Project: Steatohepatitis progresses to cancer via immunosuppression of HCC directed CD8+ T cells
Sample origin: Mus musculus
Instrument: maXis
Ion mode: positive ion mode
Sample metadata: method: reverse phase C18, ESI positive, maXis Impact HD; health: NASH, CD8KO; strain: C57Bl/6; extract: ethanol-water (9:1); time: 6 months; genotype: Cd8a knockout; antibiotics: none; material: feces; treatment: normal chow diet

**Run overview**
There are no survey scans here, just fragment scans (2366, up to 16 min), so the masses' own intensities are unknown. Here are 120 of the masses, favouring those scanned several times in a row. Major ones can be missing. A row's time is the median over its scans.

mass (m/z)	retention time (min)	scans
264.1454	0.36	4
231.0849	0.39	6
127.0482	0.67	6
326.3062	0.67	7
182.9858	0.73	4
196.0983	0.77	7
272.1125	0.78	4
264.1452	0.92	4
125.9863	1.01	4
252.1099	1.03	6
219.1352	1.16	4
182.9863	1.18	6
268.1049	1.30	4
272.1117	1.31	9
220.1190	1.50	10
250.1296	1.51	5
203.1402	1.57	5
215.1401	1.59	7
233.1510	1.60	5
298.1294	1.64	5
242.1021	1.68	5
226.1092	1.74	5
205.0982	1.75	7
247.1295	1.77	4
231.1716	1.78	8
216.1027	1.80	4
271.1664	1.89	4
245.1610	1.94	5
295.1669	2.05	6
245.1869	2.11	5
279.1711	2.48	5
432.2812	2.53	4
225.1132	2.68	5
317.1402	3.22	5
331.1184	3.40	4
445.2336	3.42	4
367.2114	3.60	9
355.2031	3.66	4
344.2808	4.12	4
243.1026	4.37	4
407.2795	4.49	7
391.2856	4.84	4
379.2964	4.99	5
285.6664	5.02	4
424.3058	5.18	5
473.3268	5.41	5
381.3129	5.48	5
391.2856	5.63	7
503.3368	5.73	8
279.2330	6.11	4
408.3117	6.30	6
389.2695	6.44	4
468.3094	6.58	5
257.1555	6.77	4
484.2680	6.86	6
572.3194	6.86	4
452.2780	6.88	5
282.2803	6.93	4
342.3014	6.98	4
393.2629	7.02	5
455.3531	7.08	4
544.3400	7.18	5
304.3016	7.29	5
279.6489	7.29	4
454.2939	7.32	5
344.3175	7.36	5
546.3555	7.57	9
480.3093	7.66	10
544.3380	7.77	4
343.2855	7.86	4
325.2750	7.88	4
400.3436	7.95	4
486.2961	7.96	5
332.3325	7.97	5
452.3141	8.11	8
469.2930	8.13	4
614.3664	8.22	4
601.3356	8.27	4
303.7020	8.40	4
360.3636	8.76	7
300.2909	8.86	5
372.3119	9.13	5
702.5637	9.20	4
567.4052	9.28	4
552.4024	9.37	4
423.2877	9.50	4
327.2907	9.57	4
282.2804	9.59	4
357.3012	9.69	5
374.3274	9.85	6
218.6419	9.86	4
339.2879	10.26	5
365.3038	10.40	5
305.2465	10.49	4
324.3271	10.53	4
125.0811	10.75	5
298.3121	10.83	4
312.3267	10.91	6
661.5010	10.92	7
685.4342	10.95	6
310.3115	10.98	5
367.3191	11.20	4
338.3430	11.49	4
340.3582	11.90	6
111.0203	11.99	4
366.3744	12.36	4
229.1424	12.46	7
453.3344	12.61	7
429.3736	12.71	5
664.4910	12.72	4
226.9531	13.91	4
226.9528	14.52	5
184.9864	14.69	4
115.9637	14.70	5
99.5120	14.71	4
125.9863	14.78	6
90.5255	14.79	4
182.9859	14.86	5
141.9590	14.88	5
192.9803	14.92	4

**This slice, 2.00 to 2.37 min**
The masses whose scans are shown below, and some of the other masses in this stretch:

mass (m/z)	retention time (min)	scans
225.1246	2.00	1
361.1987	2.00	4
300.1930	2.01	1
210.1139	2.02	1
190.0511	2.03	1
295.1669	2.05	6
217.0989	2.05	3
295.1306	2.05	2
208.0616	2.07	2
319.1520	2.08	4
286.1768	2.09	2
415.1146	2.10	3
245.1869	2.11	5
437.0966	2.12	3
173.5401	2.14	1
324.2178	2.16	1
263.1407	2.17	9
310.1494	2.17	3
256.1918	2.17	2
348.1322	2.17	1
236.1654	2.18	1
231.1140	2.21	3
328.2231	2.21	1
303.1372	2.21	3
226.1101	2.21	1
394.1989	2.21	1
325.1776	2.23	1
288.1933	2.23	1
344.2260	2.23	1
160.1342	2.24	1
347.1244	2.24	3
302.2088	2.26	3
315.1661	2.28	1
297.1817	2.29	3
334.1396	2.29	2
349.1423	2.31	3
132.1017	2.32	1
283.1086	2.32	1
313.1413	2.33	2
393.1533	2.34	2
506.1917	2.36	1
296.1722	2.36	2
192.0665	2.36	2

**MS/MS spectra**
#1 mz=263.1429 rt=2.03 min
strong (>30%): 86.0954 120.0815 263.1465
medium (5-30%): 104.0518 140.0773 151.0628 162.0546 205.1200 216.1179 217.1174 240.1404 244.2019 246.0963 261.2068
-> The ion is C11H23N2O3S+. A better scan would help confirm this.

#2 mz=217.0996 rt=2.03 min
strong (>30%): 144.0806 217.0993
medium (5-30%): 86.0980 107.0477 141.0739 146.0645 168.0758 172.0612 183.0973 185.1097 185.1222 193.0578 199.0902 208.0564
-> Unknown.

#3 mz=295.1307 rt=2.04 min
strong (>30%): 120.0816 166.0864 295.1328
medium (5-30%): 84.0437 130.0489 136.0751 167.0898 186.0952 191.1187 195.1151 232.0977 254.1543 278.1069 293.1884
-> By mass alone: 120.0816 C8H10N+. Possible markers: 120.0816 (phenylalanine immonium). Tentative formulas, best first: C14H19N2O5+ 0.48. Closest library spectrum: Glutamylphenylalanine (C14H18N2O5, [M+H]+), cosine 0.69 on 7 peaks; too weak to name it.

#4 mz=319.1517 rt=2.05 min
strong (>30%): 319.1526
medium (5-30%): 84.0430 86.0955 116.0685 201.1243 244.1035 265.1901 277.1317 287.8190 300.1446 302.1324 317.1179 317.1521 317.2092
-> Ion formula probably C14H19N6O3+. A better scan would help confirm this.

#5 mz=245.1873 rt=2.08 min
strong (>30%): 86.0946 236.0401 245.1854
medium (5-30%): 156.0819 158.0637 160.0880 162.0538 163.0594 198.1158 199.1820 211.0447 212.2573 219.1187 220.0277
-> The ion is C12H25N2O3+. A better scan would help confirm this. Some main peaks are unassigned, so the spectrum may be mixed.

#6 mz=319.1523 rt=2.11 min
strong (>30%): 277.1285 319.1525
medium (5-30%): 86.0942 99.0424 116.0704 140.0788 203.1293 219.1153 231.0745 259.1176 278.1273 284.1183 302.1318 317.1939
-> Ion formula probably C14H19N6O3+. A better scan would help confirm this.

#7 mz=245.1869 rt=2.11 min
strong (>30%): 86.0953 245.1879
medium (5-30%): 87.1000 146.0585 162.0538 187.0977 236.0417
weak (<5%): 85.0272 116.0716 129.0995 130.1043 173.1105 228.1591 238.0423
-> The ion is C12H25N2O3+. A better scan would help confirm this.

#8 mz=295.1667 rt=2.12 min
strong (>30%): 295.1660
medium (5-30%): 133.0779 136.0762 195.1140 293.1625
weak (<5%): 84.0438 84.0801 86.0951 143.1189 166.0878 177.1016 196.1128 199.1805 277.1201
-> [M+H]+ of C15H22N2O4; a weak lead is H-Tyr-Ile-OH, CCC(C)C(NC(=O)C(N)Cc1ccc(O)cc1)C(=O)O or something close to it. Likely class: Carboxylic acids and derivatives. A better scan would help confirm this.
Peak formulas, by exact mass: 295.1660: C15H23N2O4+ precursor | 196.1128: C14H14N+ | 195.1140: C10H15N2O2+ | 166.0878: C9H12NO2+ | 143.1189: C7H15N2O+ | 136.0762: C8H10NO+ | 84.0801: C5H10N+ | 84.0438: C4H6NO+
Candidates for C15H22N2O4 [M+H]+, with the chance of each: H-Tyr-Ile-OH, CCC(C)C(NC(=O)C(N)Cc1ccc(O)cc1)C(=O)O (0.13) | H-Tyr-Leu-OH, CC(C)CC(NC(=O)C(N)Cc1ccc(O)cc1)C(=O)O (0.06) | H-Leu-Tyr-OH, CC(C)CC(N)C(=O)NC(Cc1ccc(O)cc1)C(=O)O (0.05) | CCCCC(NC(=O)C(N)Cc1ccc(O)cc1)C(=O)O (0.04) | other (0.72)

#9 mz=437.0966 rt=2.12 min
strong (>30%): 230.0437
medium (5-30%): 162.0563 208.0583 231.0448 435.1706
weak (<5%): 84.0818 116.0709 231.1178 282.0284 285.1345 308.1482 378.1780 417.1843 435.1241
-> Ion formula probably C20H18N2NaO8+.
Peak formulas, by exact mass: 230.0437: C10H9NNaO4+ | 208.0583: C8H11NNaO4+ | 162.0563: C9H8NO2+

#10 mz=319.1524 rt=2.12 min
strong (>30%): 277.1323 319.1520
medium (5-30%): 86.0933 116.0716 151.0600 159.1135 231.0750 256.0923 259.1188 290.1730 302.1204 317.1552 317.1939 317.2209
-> Ion formula probably C14H19N6O3+. A better scan would help confirm this.

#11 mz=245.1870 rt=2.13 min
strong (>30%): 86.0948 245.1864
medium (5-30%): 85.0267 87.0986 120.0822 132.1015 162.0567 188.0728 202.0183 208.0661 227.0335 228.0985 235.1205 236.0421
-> Ion C12H25N2O3+, likely [M+H]+ of C12H24N2O3; structure open.

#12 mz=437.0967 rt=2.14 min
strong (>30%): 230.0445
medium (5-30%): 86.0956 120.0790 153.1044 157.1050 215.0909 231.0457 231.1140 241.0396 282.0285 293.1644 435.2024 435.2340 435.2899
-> Ion formula probably C20H18N2NaO8+. A better scan would help confirm this.
Peak formulas, by exact mass: 120.0790: C6H11NNa+

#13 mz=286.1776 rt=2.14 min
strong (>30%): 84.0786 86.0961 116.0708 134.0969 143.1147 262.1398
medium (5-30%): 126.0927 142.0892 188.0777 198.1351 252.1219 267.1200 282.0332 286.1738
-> The ion is C13H24N3O4+. A better scan would help confirm this.

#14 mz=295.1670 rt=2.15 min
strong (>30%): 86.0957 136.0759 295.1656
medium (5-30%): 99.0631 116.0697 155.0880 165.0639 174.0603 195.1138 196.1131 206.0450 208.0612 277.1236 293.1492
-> Ion C15H23N2O4+, likely [M+H]+ of C15H22N2O4; structure open. Likely class: Carboxylic acids and derivatives. A better scan would help confirm this.
Peak formulas, by exact mass: 295.1656: C15H23N2O4+ precursor | 208.0612: C10H10NO4+ loss of C5H13N | 196.1131: C14H14N+ | 195.1138: C10H15N2O2+ | 136.0759: C8H10NO+ | 86.0957: C5H12N+
Candidates for C15H22N2O4 [M+H]+, with the chance of each: H-Tyr-Ile-OH, CCC(C)C(NC(=O)C(N)Cc1ccc(O)cc1)C(=O)O (0.04) | H-Tyr-Leu-OH, CC(C)CC(NC(=O)C(N)Cc1ccc(O)cc1)C(=O)O (0.04) | CCCCC(NC(=O)C(N)Cc1ccc(O)cc1)C(=O)O (0.03) | other (0.89)

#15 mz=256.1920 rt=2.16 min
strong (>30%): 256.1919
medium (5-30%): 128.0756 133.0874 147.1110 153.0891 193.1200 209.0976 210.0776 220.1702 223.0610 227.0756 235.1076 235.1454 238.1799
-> Ion formula probably C14H26NO3+.

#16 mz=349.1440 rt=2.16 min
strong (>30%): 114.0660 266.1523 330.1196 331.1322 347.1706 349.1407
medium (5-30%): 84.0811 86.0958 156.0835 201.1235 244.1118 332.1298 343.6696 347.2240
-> By mass alone: 114.0660 C4H8N3O+, 86.0958 C5H12N+, 84.0811 C5H10N+. Possible markers: 86.0958 (leucine or isoleucine immonium), 84.0811 (lysine or pipecolate immonium).

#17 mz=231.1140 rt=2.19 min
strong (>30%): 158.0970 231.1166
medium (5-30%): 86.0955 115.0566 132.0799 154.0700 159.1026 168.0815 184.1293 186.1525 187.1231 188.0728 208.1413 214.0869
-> Neutral losses: NH3 to 214.0869. By mass alone: 158.0970 C11H12N+.

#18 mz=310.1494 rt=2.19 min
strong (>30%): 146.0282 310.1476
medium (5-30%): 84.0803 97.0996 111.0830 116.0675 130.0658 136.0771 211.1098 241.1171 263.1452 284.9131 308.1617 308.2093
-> By mass alone: 136.0771 C8H10NO+, 130.0658 C9H8N+, 84.0803 C5H10N+. Possible markers: 136.0771 (tyrosine immonium), 130.0658 (indole methylene), 84.0803 (lysine or pipecolate immonium).

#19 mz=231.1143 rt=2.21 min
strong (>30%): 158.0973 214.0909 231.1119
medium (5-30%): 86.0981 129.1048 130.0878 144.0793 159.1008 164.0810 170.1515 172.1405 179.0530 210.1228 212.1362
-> Ion formula probably C13H15N2O2+.

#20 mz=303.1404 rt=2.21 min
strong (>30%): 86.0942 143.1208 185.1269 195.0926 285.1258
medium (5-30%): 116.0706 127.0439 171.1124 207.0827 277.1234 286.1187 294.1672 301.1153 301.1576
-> Not annotated.

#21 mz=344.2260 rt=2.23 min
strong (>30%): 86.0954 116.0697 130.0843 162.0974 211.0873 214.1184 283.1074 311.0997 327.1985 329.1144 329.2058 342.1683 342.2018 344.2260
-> Neutral losses: NH3 to 327.1985.

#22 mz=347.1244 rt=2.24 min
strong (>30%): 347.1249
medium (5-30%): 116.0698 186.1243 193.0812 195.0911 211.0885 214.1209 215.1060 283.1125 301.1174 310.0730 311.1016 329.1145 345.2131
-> The ion is C17H19N2O6+. A better scan would help confirm this.

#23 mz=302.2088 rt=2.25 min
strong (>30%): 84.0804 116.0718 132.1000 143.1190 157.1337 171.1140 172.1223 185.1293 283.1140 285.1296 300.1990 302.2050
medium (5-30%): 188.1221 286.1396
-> By mass alone: 143.1190 C7H15N2O+, 116.0718 C5H10NO2+, 84.0804 C5H10N+. Possible markers: 84.0804 (lysine or pipecolate immonium).

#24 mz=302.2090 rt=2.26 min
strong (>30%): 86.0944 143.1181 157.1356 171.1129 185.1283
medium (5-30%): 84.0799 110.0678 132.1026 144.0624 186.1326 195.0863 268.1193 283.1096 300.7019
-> Ion formula probably C14H28N3O4+. A better scan would help confirm this.

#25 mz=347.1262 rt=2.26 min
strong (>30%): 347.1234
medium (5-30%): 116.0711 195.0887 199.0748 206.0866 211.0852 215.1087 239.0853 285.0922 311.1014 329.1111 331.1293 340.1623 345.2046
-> Ion formula probably C17H19N2O6+. A better scan would help confirm this.

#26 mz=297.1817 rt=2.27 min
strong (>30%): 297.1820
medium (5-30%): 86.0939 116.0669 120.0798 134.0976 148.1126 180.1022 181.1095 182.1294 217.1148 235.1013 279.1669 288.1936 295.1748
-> Ion formula probably C15H25N2O4+. A better scan would help confirm this.

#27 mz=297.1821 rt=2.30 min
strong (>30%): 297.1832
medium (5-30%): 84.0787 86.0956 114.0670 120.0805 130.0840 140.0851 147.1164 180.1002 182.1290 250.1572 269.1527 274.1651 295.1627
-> Ion formula probably C15H25N2O4+. A better scan would help confirm this.

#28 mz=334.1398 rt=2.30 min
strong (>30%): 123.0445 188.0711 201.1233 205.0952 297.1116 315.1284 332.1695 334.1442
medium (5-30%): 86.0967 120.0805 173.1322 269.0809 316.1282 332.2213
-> Ion C16H20N3O5+, likely [M+H]+ of C16H19N3O5; structure open.

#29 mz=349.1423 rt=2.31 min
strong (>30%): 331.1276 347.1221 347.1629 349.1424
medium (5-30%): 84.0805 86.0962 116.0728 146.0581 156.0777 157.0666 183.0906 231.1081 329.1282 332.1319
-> By mass alone: 86.0962 C5H12N+, 84.0805 C5H10N+. Possible markers: 86.0962 (leucine or isoleucine immonium), 84.0805 (lysine or pipecolate immonium).

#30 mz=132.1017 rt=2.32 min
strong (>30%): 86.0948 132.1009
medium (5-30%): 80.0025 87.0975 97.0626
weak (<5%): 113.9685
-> The ion is C6H14NO2+.

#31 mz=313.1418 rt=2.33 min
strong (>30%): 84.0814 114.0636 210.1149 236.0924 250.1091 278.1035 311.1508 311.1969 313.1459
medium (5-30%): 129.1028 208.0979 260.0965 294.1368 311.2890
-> By mass alone: 84.0814 C5H10N+. Possible markers: 84.0814 (lysine or pipecolate immonium).

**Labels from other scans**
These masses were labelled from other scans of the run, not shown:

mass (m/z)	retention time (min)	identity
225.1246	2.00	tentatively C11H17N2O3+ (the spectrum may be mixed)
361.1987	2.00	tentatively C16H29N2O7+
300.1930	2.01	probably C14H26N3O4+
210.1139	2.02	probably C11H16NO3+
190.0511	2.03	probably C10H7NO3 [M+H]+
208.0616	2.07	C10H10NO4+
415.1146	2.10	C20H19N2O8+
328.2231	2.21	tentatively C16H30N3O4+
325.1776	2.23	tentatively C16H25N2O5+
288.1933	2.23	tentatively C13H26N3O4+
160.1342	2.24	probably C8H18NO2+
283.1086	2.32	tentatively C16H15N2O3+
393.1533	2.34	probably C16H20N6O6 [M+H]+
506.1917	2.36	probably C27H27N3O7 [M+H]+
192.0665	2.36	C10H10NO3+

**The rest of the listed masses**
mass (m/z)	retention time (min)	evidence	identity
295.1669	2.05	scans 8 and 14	tentatively H-Tyr-Ile-OH or an isomer, C15H22N2O4 [M+H]+
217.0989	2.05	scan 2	no label
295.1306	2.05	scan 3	no label
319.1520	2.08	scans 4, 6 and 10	tentatively C14H19N6O3+
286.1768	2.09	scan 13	probably C13H24N3O4+
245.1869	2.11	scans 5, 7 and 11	probably C12H24N2O3 [M+H]+
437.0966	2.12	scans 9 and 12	tentatively C20H18N2NaO8+
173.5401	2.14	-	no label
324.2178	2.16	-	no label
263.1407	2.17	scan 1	probably C11H23N2O3S+
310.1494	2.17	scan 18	no label
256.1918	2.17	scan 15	tentatively C14H26NO3+
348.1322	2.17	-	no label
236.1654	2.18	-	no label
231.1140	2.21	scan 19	tentatively C13H15N2O2+
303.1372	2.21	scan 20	no label
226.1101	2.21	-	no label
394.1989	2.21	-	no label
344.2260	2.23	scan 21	no label
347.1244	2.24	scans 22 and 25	probably C17H19N2O6+
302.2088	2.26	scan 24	tentatively C14H28N3O4+
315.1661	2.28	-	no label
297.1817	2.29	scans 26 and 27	tentatively C15H25N2O4+
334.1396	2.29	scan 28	probably C16H19N3O5 [M+H]+
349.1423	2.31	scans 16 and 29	no label
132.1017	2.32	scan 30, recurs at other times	probably C6H14NO2+ (perhaps background, or a peak's tail)
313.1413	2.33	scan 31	no label
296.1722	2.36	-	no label